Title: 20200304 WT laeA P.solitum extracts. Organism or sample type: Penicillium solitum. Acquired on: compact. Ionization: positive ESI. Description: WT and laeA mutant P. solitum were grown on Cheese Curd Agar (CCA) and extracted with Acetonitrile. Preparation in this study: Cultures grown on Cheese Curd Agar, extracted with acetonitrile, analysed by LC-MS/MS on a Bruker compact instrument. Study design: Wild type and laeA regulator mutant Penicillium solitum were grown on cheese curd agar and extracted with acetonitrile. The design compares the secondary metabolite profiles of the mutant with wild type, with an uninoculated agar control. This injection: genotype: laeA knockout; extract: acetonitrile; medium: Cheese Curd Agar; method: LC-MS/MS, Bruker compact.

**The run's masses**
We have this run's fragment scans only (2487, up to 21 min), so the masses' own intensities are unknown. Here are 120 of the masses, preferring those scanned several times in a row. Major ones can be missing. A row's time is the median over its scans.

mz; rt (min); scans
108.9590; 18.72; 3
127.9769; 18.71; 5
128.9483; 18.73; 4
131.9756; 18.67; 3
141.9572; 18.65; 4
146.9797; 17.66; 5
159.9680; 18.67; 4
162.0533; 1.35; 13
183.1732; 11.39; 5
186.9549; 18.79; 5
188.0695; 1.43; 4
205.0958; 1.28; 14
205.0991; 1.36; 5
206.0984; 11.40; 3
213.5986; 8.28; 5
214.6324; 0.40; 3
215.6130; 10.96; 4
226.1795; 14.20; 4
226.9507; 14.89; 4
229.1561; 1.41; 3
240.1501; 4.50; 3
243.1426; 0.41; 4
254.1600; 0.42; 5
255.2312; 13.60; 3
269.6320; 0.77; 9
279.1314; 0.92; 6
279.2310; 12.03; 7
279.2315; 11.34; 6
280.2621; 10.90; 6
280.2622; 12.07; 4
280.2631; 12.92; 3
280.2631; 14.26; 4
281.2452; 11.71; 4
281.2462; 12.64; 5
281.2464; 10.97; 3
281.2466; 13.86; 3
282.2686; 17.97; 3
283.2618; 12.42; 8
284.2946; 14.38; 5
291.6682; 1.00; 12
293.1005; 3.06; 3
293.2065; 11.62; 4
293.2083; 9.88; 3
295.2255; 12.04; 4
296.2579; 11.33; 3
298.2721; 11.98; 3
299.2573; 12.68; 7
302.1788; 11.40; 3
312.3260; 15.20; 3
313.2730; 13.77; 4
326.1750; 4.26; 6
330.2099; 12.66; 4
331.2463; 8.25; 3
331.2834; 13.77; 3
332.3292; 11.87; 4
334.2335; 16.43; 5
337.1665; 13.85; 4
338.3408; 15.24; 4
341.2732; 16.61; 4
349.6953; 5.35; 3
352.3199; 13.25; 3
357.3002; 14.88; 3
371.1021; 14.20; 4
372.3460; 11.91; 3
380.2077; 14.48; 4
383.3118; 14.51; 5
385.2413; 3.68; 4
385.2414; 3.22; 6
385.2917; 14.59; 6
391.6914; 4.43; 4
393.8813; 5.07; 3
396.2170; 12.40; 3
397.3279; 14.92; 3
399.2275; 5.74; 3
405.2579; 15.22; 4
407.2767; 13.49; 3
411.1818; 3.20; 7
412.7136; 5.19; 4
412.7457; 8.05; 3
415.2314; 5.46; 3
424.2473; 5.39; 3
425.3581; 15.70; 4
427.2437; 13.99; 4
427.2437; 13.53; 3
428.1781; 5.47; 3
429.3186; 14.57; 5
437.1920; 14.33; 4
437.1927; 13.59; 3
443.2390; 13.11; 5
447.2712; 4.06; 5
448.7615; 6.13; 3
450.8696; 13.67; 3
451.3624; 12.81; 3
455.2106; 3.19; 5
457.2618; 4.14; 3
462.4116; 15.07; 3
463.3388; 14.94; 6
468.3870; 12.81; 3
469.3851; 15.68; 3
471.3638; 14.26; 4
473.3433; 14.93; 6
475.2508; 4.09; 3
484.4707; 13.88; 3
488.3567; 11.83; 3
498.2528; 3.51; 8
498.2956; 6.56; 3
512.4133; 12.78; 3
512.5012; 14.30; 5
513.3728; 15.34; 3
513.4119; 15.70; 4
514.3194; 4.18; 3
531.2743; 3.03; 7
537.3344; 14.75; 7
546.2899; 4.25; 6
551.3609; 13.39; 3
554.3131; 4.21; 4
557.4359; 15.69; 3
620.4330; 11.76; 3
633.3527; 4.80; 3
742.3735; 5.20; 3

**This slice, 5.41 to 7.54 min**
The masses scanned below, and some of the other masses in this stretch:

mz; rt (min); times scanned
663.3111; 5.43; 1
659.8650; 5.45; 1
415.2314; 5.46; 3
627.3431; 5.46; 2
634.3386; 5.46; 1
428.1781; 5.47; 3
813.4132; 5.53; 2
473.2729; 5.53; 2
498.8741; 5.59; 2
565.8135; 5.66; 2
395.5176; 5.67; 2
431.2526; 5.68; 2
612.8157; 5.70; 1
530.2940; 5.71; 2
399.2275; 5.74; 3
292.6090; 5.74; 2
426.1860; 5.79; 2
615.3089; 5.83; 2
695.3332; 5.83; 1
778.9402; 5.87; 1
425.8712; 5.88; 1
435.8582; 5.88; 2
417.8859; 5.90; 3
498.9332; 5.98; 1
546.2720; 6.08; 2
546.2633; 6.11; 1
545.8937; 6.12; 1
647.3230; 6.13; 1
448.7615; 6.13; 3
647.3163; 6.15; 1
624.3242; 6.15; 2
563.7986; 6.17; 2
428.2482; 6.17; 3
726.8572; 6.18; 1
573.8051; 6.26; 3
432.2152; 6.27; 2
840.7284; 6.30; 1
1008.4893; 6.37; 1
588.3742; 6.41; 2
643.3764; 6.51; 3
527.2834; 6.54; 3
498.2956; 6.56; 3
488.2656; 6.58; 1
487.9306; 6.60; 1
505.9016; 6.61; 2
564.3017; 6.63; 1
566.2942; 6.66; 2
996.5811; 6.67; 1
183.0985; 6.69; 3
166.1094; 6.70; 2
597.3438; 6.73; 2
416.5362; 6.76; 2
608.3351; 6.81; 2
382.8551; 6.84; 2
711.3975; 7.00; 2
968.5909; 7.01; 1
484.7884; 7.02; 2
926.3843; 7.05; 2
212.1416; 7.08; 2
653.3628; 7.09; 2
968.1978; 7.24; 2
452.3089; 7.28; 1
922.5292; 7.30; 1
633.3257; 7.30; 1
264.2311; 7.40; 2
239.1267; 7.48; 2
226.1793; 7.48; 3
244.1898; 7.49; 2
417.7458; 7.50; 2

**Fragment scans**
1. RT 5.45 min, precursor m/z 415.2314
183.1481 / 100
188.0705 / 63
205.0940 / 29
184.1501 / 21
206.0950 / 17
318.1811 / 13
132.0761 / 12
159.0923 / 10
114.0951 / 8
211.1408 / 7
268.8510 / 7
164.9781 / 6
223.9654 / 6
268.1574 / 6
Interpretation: [M+H]+ of C22H30N4O4; a weak lead is CC(C)CC(NC(=O)C1CCCN1)C(=O)NC(Cc1c[nH]c2ccccc12)C(=O)O or something close to it. This scan alone may not settle the call.
Structure candidates for C22H30N4O4 [M+H]+, most likely first: CC(C)CC(NC(=O)C1CCCN1)C(=O)NC(Cc1c[nH]c2ccccc12)C(=O)O (0.25) | CCC(C)C(NC(=O)C1CCCN1)C(=O)NC(Cc1c[nH]c2ccccc12)C(=O)O (0.18) | other (0.57)
Fragment ions: 132.0761 C4H10N3O2+ | 159.0923 C10H11N2+ | 183.1481 C10H19N2O+ | 188.0705 C11H10NO2+ | 205.0940 C6H13N4O4+ | 206.0950 C15H12N+ | 211.1408 C6H19N4O4+ | 318.1811 C17H24N3O3+

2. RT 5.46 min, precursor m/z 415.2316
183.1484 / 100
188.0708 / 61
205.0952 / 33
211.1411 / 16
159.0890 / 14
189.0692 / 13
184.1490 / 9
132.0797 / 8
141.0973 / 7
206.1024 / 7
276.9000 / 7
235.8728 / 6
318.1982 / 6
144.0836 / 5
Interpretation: [M+H]+ of C22H30N4O4; a weak lead is CC(C)CC(NC(=O)C1CCCN1)C(=O)NC(Cc1c[nH]c2ccccc12)C(=O)O or something close to it.
Structure candidates for C22H30N4O4 [M+H]+, most likely first: CC(C)CC(NC(=O)C1CCCN1)C(=O)NC(Cc1c[nH]c2ccccc12)C(=O)O (0.27) | CCC(C)C(NC(=O)C1CCCN1)C(=O)NC(Cc1c[nH]c2ccccc12)C(=O)O (0.20) | other (0.53)
Fragment ions: 132.0797 C9H10N+ | 183.1484 C10H19N2O+ | 188.0708 C11H10NO2+ | 189.0692 C15H9+ | 211.1411 C6H19N4O4+ | 318.1982 C21H24N3+

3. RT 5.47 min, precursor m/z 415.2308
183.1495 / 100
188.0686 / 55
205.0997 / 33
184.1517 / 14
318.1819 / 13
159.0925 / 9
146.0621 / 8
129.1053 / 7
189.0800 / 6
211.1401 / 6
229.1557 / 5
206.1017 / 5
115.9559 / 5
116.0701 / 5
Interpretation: [M+H]+ of C22H30N4O4; a weak lead is CC(C)CC(NC(=O)C1CCCN1)C(=O)NC(Cc1c[nH]c2ccccc12)C(=O)O or something close to it.
Structure candidates for C22H30N4O4 [M+H]+, most likely first: CC(C)CC(NC(=O)C1CCCN1)C(=O)NC(Cc1c[nH]c2ccccc12)C(=O)O (0.27) | CCC(C)C(NC(=O)C1CCCN1)C(=O)NC(Cc1c[nH]c2ccccc12)C(=O)O (0.20) | other (0.53)
Fragment ions: 116.0701 C5H10NO2+ | 159.0925 C10H11N2+ | 183.1495 C10H19N2O+ | 211.1401 C6H19N4O4+ | 229.1557 C11H21N2O3+ | 318.1819 C17H24N3O3+

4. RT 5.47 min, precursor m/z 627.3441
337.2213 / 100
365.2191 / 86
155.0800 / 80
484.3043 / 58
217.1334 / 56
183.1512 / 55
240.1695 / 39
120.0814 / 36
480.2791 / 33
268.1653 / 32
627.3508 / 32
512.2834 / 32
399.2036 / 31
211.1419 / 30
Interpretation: Ion C32H47N6O7+, likely [M+H]+ of C32H46N6O7; structure open. Likely class: Polypeptides.
Structure candidates for C32H46N6O7 [M+H]+, most likely first: CCC(C)C(NC(=O)C1CCCN1C(=O)CNC(=O)C1CCCN1C(=O)C(N)Cc1ccccc1)C(=O)N1CCCC1C(=O)O (in silico) (0.07) | CC(C)CC(NC(=O)C1CCCN1C(=O)CNC(=O)C1CCCN1C(=O)C(N)Cc1ccccc1)C(=O)N1CCCC1C(=O)O (in silico) (0.05) | other (0.88)
Fragment ions: 120.0814 C8H10N+ | 183.1512 C10H19N2O+ | 217.1334 C13H17N2O+ | 268.1653 C13H22N3O3+ | 512.2834 C27H38N5O5+ | 627.3508 C32H47N6O7+ precursor

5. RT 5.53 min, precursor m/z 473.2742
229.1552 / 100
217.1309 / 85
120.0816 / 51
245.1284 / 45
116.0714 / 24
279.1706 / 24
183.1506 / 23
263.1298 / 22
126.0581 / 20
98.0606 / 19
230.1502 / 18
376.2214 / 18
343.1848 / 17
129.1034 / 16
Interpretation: Ion formula probably C25H37N4O5+. This scan alone may not settle the call.
Fragment ions: 98.0606 C5H8NO+ | 116.0714 C5H10NO2+ | 120.0816 C8H10N+ | 129.1034 C6H13N2O+ | 183.1506 C10H19N2O+ | 229.1552 C11H21N2O3+ | 230.1502 C10H20N3O3+ | 245.1284 C14H17N2O2+ | 263.1298 C15H19O4+ | 279.1706 C15H23N2O3+ | 376.2214 C20H30N3O4+

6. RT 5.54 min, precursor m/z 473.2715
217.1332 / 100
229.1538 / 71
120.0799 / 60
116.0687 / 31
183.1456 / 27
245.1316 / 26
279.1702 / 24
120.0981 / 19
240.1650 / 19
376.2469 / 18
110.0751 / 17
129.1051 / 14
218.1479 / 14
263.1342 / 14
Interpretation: Ion formula probably C25H37N4O5+. This scan alone may not settle the call.
Fragment ions: 120.0799 C8H10N+ | 217.1332 C13H17N2O+ | 218.1479 C9H20N3O3+ | 229.1538 C11H21N2O3+ | 245.1316 C19H17+ | 263.1342 C9H19N4O5+ | 279.1702 C15H23N2O3+ | 376.2469 C22H34NO4+

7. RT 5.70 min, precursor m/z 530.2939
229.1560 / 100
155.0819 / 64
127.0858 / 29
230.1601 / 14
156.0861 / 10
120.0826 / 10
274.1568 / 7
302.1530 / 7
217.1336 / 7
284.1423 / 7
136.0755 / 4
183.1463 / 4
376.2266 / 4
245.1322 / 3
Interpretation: Ion C27H40N5O6+, likely [M+H]+ of C27H39N5O6; structure open. Likely class: Polypeptides.
Structure candidates for C27H39N5O6 [M+H]+, most likely first: CCC(C)C(NC(=O)C1CCCN1C(=O)C(Cc1ccccc1)NC(=O)C1CCCN1C(=O)CN)C(=O)O (0.49) | CC(C)CC(NC(=O)C1CCCN1C(=O)C(Cc1ccccc1)NC(=O)C1CCCN1C(=O)CN)C(=O)O (0.21) | other (0.30)
Fragment ions: 120.0826 C8H10N+ | 127.0858 C6H11N2O+ | 136.0755 C8H10NO+ | 155.0819 C7H11N2O2+ | 217.1336 C13H17N2O+ | 229.1560 C11H21N2O3+ | 302.1530 C16H20N3O3+

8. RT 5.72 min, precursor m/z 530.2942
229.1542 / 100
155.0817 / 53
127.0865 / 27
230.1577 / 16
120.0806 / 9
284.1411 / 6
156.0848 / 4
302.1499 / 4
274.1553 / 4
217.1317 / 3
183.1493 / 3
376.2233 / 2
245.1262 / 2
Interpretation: Ion C27H40N5O6+, likely [M+H]+ of C27H39N5O6; structure open. Likely class: Polypeptides.
Structure candidates for C27H39N5O6 [M+H]+, most likely first: CCC(C)C(NC(=O)C1CCCN1C(=O)C(Cc1ccccc1)NC(=O)C1CCCN1C(=O)CN)C(=O)O (0.49) | CC(C)CC(NC(=O)C1CCCN1C(=O)C(Cc1ccccc1)NC(=O)C1CCCN1C(=O)CN)C(=O)O (0.21) | other (0.30)
Fragment ions: 120.0806 C8H10N+ | 127.0865 C6H11N2O+ | 155.0817 C7H11N2O2+ | 229.1542 C11H21N2O3+ | 302.1499 C16H20N3O3+

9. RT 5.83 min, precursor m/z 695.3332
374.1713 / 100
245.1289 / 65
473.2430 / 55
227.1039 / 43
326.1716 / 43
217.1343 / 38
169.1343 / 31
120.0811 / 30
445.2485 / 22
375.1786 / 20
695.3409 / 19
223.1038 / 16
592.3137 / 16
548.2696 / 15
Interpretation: Ion C35H47N6O9+, likely [M+H]+ of C35H46N6O9; structure open.
Structure candidates for C35H46N6O9 [M+H]+, most likely first: CC(C)C(NC(=O)C(CCC(=O)O)NC(=O)C1CCCN1C(=O)C(N)Cc1ccccc1)C(=O)NC(Cc1ccccc1)C(=O)NCC(=O)O (in silico) (0.23) | other (0.77)
Fragment ions: 120.0811 C8H10N+ | 169.1343 C9H17N2O+ | 217.1343 C13H17N2O+ | 223.1038 C6H15N4O5+ | 245.1289 C14H17N2O2+ | 592.3137 C32H42N5O6+ | 695.3409 C35H47N6O9+ precursor

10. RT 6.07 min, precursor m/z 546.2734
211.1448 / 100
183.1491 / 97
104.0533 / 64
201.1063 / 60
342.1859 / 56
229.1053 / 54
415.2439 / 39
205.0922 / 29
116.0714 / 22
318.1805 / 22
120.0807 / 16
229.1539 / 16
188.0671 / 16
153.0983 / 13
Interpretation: Ion formula probably C27H40N5O5S+.
Fragment ions: 104.0533 C4H10NS+ | 116.0714 C5H10NO2+ | 120.0807 C8H10N+ | 183.1491 C10H19N2O+ | 188.0671 C6H10N3O4+ | 201.1063 C9H17N2OS+ | 205.0922 C6H13N4O4+ | 211.1448 C11H19N2O2+ | 229.1539 C11H21N2O3+

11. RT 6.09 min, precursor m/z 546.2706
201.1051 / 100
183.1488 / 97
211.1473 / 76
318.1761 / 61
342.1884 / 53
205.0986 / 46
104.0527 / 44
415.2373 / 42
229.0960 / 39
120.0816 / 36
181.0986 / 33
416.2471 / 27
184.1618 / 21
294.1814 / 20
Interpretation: Ion C27H40N5O5S+, likely [M+H]+ of C27H39N5O5S; structure open. This scan alone may not settle the call.
Structure candidates for C27H39N5O5S [M+H]+, most likely first: CSCCC(N)C(=O)N1CCCC1C(=O)NC(CC(C)C)C(=O)NC(Cc1c[nH]c2ccccc12)C(=O)O (in silico) (0.10) | CCC(C)C(NC(=O)C1CCCN1C(=O)C(N)CCSC)C(=O)NC(Cc1c[nH]c2ccccc12)C(=O)O (in silico) (0.05) | other (0.85)
Fragment ions: 104.0527 C4H10NS+ | 120.0816 C8H10N+ | 183.1488 C10H19N2O+ | 201.1051 C9H17N2OS+ | 211.1473 C16H19+

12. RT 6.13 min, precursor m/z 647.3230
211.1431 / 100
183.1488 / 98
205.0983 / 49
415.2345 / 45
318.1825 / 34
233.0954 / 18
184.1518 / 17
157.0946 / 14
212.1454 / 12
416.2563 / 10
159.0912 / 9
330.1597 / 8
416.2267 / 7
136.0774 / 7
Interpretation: Ion C31H47N6O7S+, likely [M+H]+ of C31H46N6O7S; structure open.
Fragment ions: 159.0912 C10H11N2+ | 183.1488 C10H19N2O+ | 211.1431 C11H19N2O2+

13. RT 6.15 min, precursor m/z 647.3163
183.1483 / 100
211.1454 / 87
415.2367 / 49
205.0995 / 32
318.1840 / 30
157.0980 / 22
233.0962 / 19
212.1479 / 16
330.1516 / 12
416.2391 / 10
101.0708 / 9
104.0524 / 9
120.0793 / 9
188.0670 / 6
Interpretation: Ion C31H47N6O7S+, likely [M+H]+ of C31H46N6O7S; structure open.
Fragment ions: 101.0708 C4H9N2O+ | 104.0524 C4H10NS+ | 120.0793 C8H10N+ | 157.0980 C7H13N2O2+ | 183.1483 C10H19N2O+ | 188.0670 C6H10N3O4+ | 211.1454 C11H19N2O2+

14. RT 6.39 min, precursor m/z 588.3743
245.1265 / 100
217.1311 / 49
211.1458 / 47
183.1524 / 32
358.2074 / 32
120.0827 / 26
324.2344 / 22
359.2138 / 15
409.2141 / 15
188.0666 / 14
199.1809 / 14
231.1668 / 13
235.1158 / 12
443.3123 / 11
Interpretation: Ion formula probably C31H50N5O6+.
Structure candidates for C31H49N5O6 [M+H]+, most likely first: CCC(C)C(NC(=O)C(NC(=O)C1CCCN1C(=O)C(N)Cc1ccccc1)C(C)CC)C(=O)NC(C(=O)O)C(C)C (0.06) | CCC(C)C(NC(=O)C1CCCN1C(=O)C(N)Cc1ccccc1)C(=O)NC(CC(C)C)C(=O)NC(C(=O)O)C(C)C (0.04) | other (0.90)
Fragment ions: 120.0827 C8H10N+ | 188.0666 C6H10N3O4+ | 199.1809 C11H23N2O+ | 235.1158 C10H19O6+ | 358.2074 C15H28N5O5+ | 359.2138 C17H31N2O6+

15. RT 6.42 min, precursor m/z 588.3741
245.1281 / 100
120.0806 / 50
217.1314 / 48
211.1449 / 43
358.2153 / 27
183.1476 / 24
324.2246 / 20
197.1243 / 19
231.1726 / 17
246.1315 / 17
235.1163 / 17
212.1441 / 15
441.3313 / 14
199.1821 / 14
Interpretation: Ion formula probably C31H50N5O6+.
Structure candidates for C31H49N5O6 [M+H]+, most likely first: CCC(C)C(NC(=O)C(NC(=O)C1CCCN1C(=O)C(N)Cc1ccccc1)C(C)CC)C(=O)NC(C(=O)O)C(C)C (0.07) | CCC(C)C(NC(=O)C1CCCN1C(=O)C(N)Cc1ccccc1)C(=O)NC(CC(C)C)C(=O)NC(C(=O)O)C(C)C (0.04) | other (0.89)
Fragment ions: 120.0806 C8H10N+ | 197.1243 C5H17N4O4+ | 199.1821 C11H23N2O+ | 211.1449 C11H19N2O2+ | 212.1441 C15H18N+ | 245.1281 C14H17N2O2+ | 358.2153 C20H28N3O3+

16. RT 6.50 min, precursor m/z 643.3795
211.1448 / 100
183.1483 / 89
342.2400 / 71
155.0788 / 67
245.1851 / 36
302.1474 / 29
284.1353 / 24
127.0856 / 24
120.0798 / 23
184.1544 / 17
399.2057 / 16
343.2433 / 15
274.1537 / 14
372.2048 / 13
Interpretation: Ion C33H51N6O7+, likely [M+H]+ of C33H50N6O7; structure open. Likely class: Polypeptides.
Structure candidates for C33H50N6O7 [M+H]+, most likely first: CCC(C)C(NC(=O)C(NC(=O)C1CCCN1C(=O)C(Cc1ccccc1)NC(=O)C1CCCN1C(=O)CN)C(C)CC)C(=O)O (0.09) | CCC(C)C(NC(=O)C1CCCN1C(=O)C(Cc1ccccc1)NC(=O)C1CCCN1C(=O)CN)C(=O)NC(CC(C)C)C(=O)O (0.03) | other (0.88)
Fragment ions: 120.0798 C8H10N+ | 127.0856 C6H11N2O+ | 183.1483 C10H19N2O+ | 211.1448 C11H19N2O2+ | 245.1851 C12H25N2O3+ | 284.1353 C11H18N5O4+ | 399.2057 C21H27N4O4+

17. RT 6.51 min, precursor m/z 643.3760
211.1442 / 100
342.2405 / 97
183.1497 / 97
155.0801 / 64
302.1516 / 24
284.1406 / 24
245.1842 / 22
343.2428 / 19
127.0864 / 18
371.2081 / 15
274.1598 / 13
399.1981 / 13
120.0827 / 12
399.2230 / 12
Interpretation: Ion C33H51N6O7+, likely [M+H]+ of C33H50N6O7; structure open. Likely class: Polypeptides.
Structure candidates for C33H50N6O7 [M+H]+, most likely first: CCC(C)C(NC(=O)C(NC(=O)C1CCCN1C(=O)C(Cc1ccccc1)NC(=O)C1CCCN1C(=O)CN)C(C)CC)C(=O)O (0.09) | CCC(C)C(NC(=O)C1CCCN1C(=O)C(Cc1ccccc1)NC(=O)C1CCCN1C(=O)CN)C(=O)NC(CC(C)C)C(=O)O (0.03) | other (0.88)
Fragment ions: 127.0864 C6H11N2O+ | 183.1497 C10H19N2O+ | 211.1442 C11H19N2O2+ | 245.1842 C12H25N2O3+ | 274.1598 C20H20N+ | 399.2230 C18H31N4O6+

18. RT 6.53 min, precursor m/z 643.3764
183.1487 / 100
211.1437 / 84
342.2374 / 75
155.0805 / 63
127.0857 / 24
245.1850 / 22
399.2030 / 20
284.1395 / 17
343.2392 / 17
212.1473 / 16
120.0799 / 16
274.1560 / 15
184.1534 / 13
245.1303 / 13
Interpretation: Ion C33H51N6O7+, likely [M+H]+ of C33H50N6O7; structure open. Likely class: Polypeptides.
Structure candidates for C33H50N6O7 [M+H]+, most likely first: CCC(C)C(NC(=O)C(NC(=O)C1CCCN1C(=O)C(Cc1ccccc1)NC(=O)C1CCCN1C(=O)CN)C(C)CC)C(=O)O (0.09) | CCC(C)C(NC(=O)C1CCCN1C(=O)C(Cc1ccccc1)NC(=O)C1CCCN1C(=O)CN)C(=O)NC(CC(C)C)C(=O)O (0.03) | other (0.88)
Fragment ions: 120.0799 C8H10N+ | 127.0857 C6H11N2O+ | 155.0805 C7H11N2O2+ | 183.1487 C10H19N2O+ | 211.1437 C11H19N2O2+ | 245.1850 C12H25N2O3+ | 284.1395 C16H18N3O2+

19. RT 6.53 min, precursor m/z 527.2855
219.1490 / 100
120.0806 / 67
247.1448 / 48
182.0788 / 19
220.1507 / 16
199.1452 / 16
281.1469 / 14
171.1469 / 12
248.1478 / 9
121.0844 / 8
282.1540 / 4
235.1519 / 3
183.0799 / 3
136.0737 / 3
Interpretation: [M+H]+ of C28H38N4O6; a weak lead is Bilaid B, CC(C)C(NC(=O)C(N)Cc1ccccc1)C(=O)NC(C(=O)NC(Cc1ccc(O)cc1)C(=O)O)C(C)C or something close to it. Likely class: Carboxylic acids and derivatives.
Fragment ions: 120.0806 C8H10N+ | 199.1452 C10H19N2O2+ | 219.1490 C13H19N2O+ | 247.1448 C14H19N2O2+

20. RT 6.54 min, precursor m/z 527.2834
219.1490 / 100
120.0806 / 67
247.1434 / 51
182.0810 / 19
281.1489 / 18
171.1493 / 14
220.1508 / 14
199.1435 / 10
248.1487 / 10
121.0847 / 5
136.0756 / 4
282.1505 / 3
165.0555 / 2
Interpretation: [M+H]+ of C28H38N4O6; a weak lead is Bilaid B, CC(C)C(NC(=O)C(N)Cc1ccccc1)C(=O)NC(C(=O)NC(Cc1ccc(O)cc1)C(=O)O)C(C)C or something close to it. Likely class: Carboxylic acids and derivatives.
Fragment ions: 120.0806 C8H10N+ | 136.0756 C8H10NO+ | 171.1493 C9H19N2O+ | 182.0810 C9H12NO3+ | 199.1435 C10H19N2O2+ | 219.1490 C13H19N2O+ | 247.1434 C14H19N2O2+

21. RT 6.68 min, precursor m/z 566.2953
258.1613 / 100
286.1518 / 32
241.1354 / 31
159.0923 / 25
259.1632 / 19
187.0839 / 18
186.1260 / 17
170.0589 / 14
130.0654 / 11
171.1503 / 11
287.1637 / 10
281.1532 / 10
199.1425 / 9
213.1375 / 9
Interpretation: [M+H]+ of C30H39N5O6; a weak lead is Psegynamide C, CC(C)C(NC(=O)C(N)Cc1c[nH]c2ccccc12)C(=O)NC(C(=O)NC(Cc1ccc(O)cc1)C(=O)O)C(C)C or something close to it. Likely class: Polypeptides. This scan alone may not settle the call.
Structure candidates for C30H39N5O6 [M+H]+, most likely first: Psegynamide C, CC(C)C(NC(=O)C(N)Cc1c[nH]c2ccccc12)C(=O)NC(C(=O)NC(Cc1ccc(O)cc1)C(=O)O)C(C)C (0.31) | other (0.69)
Fragment ions: 130.0654 C9H8N+ | 159.0923 C10H11N2+ | 171.1503 C9H19N2O+ | 186.1260 C13H16N+ | 213.1375 C14H17N2+ | 241.1354 C15H17N2O+ | 258.1613 C15H20N3O+ | 281.1532 C19H21O2+

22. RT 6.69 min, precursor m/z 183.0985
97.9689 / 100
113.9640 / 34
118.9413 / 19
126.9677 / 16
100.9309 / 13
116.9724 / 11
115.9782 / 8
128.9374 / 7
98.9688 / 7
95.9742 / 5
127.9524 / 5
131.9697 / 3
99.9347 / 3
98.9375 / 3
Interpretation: Reads as inorganic or metal-containing ion.

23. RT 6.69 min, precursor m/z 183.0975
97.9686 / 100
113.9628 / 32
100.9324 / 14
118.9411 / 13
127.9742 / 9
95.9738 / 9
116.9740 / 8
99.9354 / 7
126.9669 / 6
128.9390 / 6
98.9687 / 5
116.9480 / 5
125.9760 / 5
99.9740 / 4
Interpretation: Reads as inorganic or metal-containing ion.

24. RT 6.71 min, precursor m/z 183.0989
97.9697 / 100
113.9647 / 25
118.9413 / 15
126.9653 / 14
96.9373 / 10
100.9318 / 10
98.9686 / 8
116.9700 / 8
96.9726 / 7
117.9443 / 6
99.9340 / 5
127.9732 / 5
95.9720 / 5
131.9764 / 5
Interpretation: Reads as inorganic or metal-containing ion. This scan alone may not settle the call.

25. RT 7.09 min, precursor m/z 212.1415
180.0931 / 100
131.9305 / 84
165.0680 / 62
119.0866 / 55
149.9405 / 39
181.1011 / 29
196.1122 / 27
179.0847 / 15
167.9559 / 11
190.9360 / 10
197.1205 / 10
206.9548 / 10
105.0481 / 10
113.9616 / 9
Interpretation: Ion formula probably C15H18N+. This scan alone may not settle the call.
Fragment ions: 119.0866 C9H11+ | 181.1011 C14H13+ | 196.1122 C14H14N+

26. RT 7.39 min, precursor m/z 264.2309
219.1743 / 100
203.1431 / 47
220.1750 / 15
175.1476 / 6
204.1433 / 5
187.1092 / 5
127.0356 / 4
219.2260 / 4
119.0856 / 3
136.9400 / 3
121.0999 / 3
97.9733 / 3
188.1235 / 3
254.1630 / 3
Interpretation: Ion formula C17H30NO+; adduct and structure open. Likely class: Benzene and substituted derivatives.
Fragment ions: 175.1476 C13H19+ | 219.1743 C15H23O+

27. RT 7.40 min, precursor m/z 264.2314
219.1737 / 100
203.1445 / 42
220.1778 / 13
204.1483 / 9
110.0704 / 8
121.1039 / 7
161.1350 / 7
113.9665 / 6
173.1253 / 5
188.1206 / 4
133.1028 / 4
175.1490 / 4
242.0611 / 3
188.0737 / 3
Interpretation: Ion formula C17H30NO+; adduct and structure open. Likely class: Benzene and substituted derivatives.
Fragment ions: 219.1737 C15H23O+

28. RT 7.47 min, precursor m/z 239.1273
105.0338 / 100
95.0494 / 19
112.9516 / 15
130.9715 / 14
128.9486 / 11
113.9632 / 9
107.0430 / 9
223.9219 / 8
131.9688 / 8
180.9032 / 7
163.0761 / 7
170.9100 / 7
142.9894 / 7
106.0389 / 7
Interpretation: Ion formula probably C13H19O4+.
Fragment ions: 95.0494 C6H7O+ | 105.0338 C7H5O+ | 163.0761 C10H11O2+

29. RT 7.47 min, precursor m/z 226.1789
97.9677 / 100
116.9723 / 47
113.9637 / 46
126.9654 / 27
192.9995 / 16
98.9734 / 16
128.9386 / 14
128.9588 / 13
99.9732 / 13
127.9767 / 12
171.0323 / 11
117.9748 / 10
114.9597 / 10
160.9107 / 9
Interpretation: Ion formula probably C13H24NO2+. This ion alone may not settle the call. Some main peaks are unassigned, so the spectrum may be mixed.

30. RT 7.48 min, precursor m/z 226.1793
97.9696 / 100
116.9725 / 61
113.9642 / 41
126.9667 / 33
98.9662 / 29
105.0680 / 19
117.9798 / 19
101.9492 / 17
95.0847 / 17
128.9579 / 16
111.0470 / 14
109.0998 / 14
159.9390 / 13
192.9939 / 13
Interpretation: Ion formula probably C13H24NO2+. This ion alone may not settle the call. Some main peaks are unassigned, so the spectrum may be mixed.

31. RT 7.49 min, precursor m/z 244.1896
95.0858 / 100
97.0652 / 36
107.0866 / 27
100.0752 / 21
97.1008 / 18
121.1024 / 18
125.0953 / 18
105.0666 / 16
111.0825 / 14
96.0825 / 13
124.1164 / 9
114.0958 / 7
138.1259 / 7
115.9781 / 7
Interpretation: Ion formula probably C13H26NO3+.
Fragment ions: 95.0858 C7H11+ | 97.0652 C6H9O+ | 97.1008 C7H13+ | 107.0866 C8H11+ | 121.1024 C9H13+ | 125.0953 C8H13O+

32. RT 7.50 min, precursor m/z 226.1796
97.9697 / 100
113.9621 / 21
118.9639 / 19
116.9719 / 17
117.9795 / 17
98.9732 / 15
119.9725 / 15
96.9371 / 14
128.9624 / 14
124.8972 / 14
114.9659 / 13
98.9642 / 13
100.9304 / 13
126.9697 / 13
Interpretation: Ion formula probably C13H24NO2+. This ion alone may not settle the call. Some main peaks are unassigned, so the spectrum may be mixed.

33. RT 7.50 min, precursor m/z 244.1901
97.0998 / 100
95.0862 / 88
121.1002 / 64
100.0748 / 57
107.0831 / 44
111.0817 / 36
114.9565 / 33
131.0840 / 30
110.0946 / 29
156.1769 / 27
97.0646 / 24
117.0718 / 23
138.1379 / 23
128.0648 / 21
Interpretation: Ion formula probably C13H26NO3+.
Fragment ions: 95.0862 C7H11+ | 97.0646 C6H9O+ | 97.0998 C7H13+ | 111.0817 C7H11O+ | 117.0718 C9H9+ | 121.1002 C9H13+ | 131.0840 C10H11+

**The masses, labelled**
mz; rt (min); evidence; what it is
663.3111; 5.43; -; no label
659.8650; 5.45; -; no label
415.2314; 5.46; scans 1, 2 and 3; tentatively CC(C)CC(NC(=O)C1CCCN1)C(=O)NC(Cc1c[nH]c2ccccc12)C(=O)O or an isomer, C22H30N4O4 [M+H]+
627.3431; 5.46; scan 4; probably C32H46N6O7 [M+H]+
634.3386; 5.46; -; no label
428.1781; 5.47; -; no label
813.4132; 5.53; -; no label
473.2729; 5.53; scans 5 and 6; tentatively C25H37N4O5+
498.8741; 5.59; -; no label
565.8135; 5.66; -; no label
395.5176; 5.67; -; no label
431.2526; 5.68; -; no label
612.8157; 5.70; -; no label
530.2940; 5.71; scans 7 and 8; probably C27H39N5O6 [M+H]+
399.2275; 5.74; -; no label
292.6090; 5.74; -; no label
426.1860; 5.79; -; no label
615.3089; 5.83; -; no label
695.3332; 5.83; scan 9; probably C35H46N6O9 [M+H]+
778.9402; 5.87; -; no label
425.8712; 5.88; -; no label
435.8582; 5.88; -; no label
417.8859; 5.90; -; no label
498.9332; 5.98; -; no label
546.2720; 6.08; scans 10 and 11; probably C27H39N5O5S [M+H]+
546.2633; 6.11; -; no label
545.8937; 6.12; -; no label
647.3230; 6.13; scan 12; probably C31H46N6O7S [M+H]+
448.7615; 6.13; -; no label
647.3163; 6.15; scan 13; probably C31H46N6O7S [M+H]+
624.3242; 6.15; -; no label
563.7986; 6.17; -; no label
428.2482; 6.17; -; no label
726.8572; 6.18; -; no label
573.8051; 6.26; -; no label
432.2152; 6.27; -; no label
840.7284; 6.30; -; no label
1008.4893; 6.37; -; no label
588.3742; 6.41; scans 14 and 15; tentatively C31H50N5O6+
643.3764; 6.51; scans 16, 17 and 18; probably C33H50N6O7 [M+H]+
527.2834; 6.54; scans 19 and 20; tentatively Bilaid B or an isomer, C28H38N4O6 [M+H]+
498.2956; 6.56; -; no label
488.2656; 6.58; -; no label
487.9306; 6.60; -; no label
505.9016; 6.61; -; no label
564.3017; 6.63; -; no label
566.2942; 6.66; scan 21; tentatively Psegynamide C or an isomer, C30H39N5O6 [M+H]+
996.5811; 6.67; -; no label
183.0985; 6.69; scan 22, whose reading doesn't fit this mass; no label
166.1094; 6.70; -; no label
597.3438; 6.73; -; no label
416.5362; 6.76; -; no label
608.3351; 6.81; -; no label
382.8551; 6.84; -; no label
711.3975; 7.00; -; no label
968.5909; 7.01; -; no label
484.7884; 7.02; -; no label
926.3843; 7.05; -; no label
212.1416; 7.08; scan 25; tentatively C15H18N+
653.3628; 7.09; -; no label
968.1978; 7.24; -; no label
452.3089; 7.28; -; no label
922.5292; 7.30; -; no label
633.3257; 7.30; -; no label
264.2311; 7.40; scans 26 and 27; C17H30NO+
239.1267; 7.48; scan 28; tentatively C13H19O4+
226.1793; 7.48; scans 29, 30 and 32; tentatively C13H24NO2+ (the spectrum may be mixed)
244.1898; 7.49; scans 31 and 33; tentatively C13H26NO3+
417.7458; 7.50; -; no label